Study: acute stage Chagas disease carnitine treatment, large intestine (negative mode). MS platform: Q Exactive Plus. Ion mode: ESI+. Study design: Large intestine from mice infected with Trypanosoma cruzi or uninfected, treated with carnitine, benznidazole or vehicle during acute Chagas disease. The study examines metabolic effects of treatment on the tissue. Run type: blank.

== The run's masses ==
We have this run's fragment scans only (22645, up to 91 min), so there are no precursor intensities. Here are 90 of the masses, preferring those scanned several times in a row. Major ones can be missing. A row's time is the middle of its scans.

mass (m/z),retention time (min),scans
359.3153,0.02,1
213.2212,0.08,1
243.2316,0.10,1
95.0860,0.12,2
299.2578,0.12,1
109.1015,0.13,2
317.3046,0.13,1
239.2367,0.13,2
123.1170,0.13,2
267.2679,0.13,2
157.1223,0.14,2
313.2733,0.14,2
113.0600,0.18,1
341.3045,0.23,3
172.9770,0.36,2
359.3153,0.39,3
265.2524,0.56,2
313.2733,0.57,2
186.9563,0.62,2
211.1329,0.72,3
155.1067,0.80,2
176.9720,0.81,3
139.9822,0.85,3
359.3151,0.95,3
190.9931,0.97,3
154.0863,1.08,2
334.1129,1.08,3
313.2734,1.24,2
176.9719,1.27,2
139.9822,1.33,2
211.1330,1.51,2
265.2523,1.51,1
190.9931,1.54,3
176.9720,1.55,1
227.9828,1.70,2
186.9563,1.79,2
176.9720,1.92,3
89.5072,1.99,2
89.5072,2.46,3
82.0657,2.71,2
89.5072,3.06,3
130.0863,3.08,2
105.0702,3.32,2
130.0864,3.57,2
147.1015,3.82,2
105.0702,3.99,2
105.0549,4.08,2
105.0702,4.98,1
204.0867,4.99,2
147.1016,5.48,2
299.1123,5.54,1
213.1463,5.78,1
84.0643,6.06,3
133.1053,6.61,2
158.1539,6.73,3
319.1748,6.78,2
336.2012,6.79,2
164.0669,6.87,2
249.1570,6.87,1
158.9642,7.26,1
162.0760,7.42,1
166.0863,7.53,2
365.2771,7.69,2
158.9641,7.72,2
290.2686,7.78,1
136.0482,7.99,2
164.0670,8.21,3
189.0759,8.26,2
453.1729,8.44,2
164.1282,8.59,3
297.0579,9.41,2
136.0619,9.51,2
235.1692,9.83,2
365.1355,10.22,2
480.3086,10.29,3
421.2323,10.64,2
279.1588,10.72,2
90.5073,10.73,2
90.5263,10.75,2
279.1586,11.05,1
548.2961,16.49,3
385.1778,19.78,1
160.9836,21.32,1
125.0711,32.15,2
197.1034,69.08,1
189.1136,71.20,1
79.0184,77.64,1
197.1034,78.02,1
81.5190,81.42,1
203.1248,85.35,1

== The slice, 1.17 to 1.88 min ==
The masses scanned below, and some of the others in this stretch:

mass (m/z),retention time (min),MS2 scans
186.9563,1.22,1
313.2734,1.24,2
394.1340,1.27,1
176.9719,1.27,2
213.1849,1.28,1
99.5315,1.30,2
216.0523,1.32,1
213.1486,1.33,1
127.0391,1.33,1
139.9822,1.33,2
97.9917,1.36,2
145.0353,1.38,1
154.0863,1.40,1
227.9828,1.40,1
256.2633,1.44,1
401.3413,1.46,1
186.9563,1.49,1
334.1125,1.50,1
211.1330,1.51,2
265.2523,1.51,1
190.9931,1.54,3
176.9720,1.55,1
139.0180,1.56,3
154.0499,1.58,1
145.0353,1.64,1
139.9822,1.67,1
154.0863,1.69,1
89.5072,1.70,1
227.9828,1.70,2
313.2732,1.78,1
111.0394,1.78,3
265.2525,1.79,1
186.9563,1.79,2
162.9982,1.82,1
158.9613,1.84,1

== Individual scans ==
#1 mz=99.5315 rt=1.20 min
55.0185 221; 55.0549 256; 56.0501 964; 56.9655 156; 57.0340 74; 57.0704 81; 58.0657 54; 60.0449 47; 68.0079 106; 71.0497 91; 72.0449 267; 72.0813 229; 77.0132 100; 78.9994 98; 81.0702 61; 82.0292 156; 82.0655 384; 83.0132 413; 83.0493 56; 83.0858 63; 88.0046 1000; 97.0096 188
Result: Unassigned.

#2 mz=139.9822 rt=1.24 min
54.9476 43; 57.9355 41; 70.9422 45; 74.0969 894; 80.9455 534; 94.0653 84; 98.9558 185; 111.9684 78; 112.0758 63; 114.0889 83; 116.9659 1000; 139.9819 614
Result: Likely inorganic or metal-containing ion.

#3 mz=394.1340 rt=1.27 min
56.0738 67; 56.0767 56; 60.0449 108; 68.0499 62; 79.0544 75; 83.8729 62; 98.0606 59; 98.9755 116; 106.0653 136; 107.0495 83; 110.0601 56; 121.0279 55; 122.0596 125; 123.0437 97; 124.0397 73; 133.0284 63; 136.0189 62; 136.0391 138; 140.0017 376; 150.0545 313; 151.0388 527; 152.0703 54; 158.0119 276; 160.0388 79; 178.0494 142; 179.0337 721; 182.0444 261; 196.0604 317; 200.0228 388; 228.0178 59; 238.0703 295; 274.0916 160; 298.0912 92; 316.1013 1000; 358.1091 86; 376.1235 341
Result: Ion C15H24NO11+, likely [M+H]+ of C15H23NO11; structure open.
Annotated peaks:
- 60.0449: C2H6NO+
- 68.0499: C4H6N+
- 79.0544: C6H7+
- 98.0606: C5H8NO+
- 106.0653: C7H8N+
- 107.0495: C7H7O+
- 110.0601: C6H8NO+
- 121.0279: C7H5O2+
- 122.0596: C7H8NO+
- 123.0437: C7H7O2+
- 124.0397: C6H6NO2+
- 133.0284: C8H5O2+
- 136.0391: C7H6NO2+
- 150.0545: C8H8NO2+
- 151.0388: C8H7O3+
- 152.0703: C8H10NO2+
- 160.0388: C9H6NO2+
- 178.0494: C9H8NO3+
- 179.0337: C9H7O4+
- 182.0444: C8H8NO4+
- 196.0604: C9H10NO4+
- 274.0916: C11H16NO7+
- 298.0912: C13H16NO7+
- 376.1235: C15H22NO10+ (H2O lost)
Ranked candidates for C15H23NO11 [M+H]+:
- CC(=O)NC1C(O)CC(O)(C(=O)O)OC1C(OC(C)=O)C(O)COC(C)=O: 0.13
- CC(=O)NC1C(O)CC(O)(C(=O)O)OC1C(O)C(COC(C)=O)OC(C)=O: 0.10
- CC(=O)NC(C(O)CC(=O)C(=O)O)C(O)C(OC(C)=O)C(O)COC(C)=O: 0.04
- none of these: 0.73

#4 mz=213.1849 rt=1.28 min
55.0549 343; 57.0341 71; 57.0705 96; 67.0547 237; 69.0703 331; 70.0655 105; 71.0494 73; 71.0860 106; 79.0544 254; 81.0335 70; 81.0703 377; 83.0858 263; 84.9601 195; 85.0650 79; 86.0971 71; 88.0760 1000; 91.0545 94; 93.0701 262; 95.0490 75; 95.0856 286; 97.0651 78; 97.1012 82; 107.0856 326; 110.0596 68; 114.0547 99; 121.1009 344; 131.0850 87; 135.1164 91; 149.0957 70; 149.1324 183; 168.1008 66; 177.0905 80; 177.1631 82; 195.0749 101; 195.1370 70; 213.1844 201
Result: Low-mass fragments fit 97.1012 C7H13+, 97.0651 C6H9O+, 95.0856 C7H11+, 85.0650 C5H9O+, 83.0858 C6H11+, 81.0703 C6H9+, 71.0860 C5H11+, 71.0494 C4H7O+, 69.0703 C5H9+, 67.0547 C5H7+.

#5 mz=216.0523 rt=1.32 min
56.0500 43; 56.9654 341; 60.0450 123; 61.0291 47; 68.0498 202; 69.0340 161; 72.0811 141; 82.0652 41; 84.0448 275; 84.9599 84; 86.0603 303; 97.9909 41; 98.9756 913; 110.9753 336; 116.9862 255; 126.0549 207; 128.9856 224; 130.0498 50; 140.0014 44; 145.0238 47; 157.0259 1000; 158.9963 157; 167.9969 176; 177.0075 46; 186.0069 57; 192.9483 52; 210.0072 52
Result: Low-mass fragments fit 126.0549 C6H8NO2+, 86.0603 C4H8NO+, 84.0448 C4H6NO+, 72.0811 C4H10N+, 68.0498 C4H6N+. Often a marker: 84.0448 (glutamate or glutamine fragment); isomers are possible.

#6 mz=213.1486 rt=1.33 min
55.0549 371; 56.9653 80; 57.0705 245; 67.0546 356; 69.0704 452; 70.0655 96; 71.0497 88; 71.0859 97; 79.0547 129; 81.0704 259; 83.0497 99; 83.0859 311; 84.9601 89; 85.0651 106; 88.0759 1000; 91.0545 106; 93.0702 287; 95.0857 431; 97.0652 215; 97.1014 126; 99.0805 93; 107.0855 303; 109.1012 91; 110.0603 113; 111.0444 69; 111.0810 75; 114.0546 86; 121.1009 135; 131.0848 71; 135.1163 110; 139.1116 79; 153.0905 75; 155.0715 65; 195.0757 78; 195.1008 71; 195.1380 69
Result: Ion formula C12H21O3+; adduct and structure open.
Annotated peaks:
- 55.0549: C4H7+
- 57.0705: C4H9+
- 67.0546: C5H7+
- 69.0704: C5H9+
- 71.0497: C4H7O+
- 71.0859: C5H11+
- 79.0547: C6H7+
- 81.0704: C6H9+
- 83.0497: C5H7O+
- 83.0859: C6H11+
- 85.0651: C5H9O+
- 91.0545: C7H7+
- 93.0702: C7H9+
- 95.0857: C7H11+
- 97.0652: C6H9O+
- 97.1014: C7H13+
- 99.0805: C6H11O+
- 107.0855: C8H11+
- 109.1012: C8H13+
- 111.0444: C6H7O2+
- 111.0810: C7H11O+
- 121.1009: C9H13+ (C3H8O3 lost)
- 131.0848: C10H11+
- 135.1163: C10H15+ (C2H6O3 lost)
- 139.1116: C9H15O+ (C3H6O2 lost)
- 153.0905: C9H13O2+ (C3H8O lost)
- 195.1380: C12H19O2+ (H2O lost)

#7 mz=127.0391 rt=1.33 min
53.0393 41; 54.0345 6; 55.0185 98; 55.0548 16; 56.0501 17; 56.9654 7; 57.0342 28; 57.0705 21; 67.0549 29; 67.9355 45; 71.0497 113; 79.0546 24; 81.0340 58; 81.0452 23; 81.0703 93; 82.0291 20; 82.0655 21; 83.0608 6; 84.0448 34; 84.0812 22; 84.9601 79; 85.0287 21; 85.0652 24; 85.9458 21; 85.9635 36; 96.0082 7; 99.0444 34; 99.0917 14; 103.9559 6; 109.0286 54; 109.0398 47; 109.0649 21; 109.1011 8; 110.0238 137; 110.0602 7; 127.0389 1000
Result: Mass differences fit H2O to 109.0286, CO to 99.0444, CH2O2 to 81.0340, C2H2O3 to 53.0393. Low-mass fragments fit 109.0286 C6H5O2+, 99.0444 C5H7O2+, 85.0287 C4H5O2+, 82.0291 C4H4NO+, 81.0452 C4H5N2+, 81.0340 C5H5O+, 79.0546 C6H7+.

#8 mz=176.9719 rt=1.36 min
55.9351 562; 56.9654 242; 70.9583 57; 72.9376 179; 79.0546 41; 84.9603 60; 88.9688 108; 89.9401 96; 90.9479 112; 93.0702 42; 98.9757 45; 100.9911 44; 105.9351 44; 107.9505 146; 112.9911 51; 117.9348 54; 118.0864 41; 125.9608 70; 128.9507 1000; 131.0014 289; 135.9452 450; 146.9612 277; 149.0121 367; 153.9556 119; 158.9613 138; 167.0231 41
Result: Likely inorganic or metal-containing ion.

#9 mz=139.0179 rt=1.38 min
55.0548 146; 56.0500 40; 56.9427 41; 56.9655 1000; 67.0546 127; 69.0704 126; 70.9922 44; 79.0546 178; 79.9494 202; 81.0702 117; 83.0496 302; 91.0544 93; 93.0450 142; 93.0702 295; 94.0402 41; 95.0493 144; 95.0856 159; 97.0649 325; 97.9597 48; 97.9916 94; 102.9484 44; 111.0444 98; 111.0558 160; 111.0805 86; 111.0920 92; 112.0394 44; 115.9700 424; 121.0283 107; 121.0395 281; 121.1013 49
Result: No annotation.

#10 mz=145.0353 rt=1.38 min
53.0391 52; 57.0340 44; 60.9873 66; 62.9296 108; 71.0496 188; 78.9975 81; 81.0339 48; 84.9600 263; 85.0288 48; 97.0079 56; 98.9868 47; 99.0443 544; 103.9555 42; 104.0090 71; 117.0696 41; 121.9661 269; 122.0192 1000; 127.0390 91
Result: Low-mass fragments fit 99.0443 C5H7O2+.

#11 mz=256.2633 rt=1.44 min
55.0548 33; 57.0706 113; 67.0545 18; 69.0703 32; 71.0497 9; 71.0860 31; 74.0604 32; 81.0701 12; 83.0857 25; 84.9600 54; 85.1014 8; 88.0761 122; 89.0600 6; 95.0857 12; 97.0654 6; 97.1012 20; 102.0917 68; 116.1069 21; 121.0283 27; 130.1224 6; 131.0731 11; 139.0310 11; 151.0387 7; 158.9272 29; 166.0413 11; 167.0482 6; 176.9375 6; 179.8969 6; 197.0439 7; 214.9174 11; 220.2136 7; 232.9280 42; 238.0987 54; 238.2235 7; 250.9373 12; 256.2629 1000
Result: [M+H]+ of C16H33NO; probably Palmitamide, CCCCCCCCCCCCCCCC(N)=O or a near isomer. Class: Fatty Acyls.
Annotated peaks:
- 55.0548: C4H7+
- 57.0706: C4H9+
- 67.0545: C5H7+
- 69.0703: C5H9+
- 71.0497: C4H7O+
- 71.0860: C5H11+
- 74.0604: C3H8NO+
- 81.0701: C6H9+
- 83.0857: C6H11+
- 85.1014: C6H13+
- 88.0761: C4H10NO+
- 95.0857: C7H11+
- 97.0654: C6H9O+
- 97.1012: C7H13+
- 102.0917: C5H12NO+
- 116.1069: C6H14NO+
- 130.1224: C7H16NO+
- 256.2629: C16H34NO+ precursor
Ranked candidates for C16H33NO [M+H]+:
- Palmitamide, CCCCCCCCCCCCCCCC(N)=O: 0.32
- none of these: 0.68

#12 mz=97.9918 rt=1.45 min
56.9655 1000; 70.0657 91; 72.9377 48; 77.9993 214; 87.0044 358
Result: Likely magnesium adduct ion: MgC2H4NS+.

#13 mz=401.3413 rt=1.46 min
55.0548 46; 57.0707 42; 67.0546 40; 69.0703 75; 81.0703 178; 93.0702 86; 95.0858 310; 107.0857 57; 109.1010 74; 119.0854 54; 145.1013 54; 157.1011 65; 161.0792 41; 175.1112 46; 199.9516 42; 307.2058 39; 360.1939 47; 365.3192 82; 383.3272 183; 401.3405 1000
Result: Tentatively 7-Oxocholesterol, CC(C)CCCC(C)C1CCC2C3C(=O)C=C4CC(O)CCC4(C)C3CCC12C or a related isomer (C27H44O2, [M+H]+).
Annotated peaks:
- 55.0548: C4H7+
- 57.0707: C4H9+
- 67.0546: C5H7+
- 69.0703: C5H9+
- 81.0703: C6H9+
- 93.0702: C7H9+
- 95.0858: C7H11+
- 107.0857: C8H11+
- 109.1010: C8H13+
- 119.0854: C9H11+
- 145.1013: C11H13+
- 157.1011: C12H13+
- 175.1112: C12H15O+
- 365.3192: C27H41+ (2 H2O lost)
- 401.3405: C27H45O2+ precursor

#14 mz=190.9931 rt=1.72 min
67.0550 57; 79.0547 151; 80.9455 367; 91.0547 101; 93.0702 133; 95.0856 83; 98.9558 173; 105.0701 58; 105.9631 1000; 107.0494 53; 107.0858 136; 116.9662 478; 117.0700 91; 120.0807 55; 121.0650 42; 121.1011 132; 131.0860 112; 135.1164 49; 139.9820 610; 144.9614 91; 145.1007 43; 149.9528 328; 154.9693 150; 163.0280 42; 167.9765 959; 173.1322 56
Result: Likely inorganic or metal-containing ion.

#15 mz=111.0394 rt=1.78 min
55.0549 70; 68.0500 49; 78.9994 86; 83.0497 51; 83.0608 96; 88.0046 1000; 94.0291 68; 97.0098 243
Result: Not annotated.

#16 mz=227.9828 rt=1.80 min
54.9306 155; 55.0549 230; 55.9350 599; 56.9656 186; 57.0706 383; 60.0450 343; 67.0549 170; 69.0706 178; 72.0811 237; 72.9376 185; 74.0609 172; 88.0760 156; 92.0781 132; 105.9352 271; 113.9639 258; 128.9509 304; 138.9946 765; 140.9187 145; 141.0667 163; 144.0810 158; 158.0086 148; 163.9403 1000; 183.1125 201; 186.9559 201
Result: Unknown.

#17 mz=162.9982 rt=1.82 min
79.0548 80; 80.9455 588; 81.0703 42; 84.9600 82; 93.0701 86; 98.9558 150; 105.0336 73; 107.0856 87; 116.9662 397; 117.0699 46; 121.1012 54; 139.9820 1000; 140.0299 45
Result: Likely inorganic or metal-containing ion. This scan alone may not settle the call.

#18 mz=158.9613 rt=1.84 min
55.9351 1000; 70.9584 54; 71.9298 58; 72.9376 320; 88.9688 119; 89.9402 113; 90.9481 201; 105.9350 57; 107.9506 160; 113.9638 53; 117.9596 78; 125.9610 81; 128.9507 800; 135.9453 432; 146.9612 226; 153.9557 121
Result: Likely salt cluster ion.

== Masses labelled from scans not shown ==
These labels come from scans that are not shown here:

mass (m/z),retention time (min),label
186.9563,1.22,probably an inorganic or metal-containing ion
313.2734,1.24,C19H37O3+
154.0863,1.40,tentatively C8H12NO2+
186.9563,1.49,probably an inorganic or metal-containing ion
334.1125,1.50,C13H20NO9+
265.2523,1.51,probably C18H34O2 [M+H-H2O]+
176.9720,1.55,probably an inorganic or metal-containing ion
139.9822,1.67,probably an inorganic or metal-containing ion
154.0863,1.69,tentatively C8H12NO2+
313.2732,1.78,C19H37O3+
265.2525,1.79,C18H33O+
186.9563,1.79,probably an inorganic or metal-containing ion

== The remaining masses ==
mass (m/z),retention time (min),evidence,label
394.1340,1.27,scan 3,probably C15H23NO11 [M+H]+
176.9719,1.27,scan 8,probably an inorganic or metal-containing ion
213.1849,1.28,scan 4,unlabelled
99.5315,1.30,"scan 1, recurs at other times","unlabelled (perhaps background, or a peak's tail)"
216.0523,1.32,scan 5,unlabelled
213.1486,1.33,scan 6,C12H21O3+
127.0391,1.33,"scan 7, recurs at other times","unlabelled (perhaps background, or a peak's tail)"
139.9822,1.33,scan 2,probably an inorganic or metal-containing ion
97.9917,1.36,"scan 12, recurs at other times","probably a magnesium adduct ion (perhaps background, or a peak's tail)"
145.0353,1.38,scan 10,unlabelled
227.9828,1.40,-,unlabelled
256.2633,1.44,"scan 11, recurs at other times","likely Palmitamide or an isomer, C16H33NO [M+H]+, usually a lab contaminant (perhaps background, or a peak's tail)"
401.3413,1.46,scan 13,"tentatively 7-Oxocholesterol or an isomer, C27H44O2 [M+H]+"
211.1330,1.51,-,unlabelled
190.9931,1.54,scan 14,probably an inorganic or metal-containing ion
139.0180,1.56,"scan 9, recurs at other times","unlabelled (perhaps background, or a peak's tail)"
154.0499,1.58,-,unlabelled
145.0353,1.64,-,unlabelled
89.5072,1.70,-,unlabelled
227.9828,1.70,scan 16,unlabelled
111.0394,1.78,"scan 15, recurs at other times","unlabelled (perhaps background, or a peak's tail)"
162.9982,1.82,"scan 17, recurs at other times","probably an inorganic or metal-containing ion (perhaps background, or a peak's tail)"
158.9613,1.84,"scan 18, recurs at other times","probably a salt cluster ion (perhaps background, or a peak's tail)"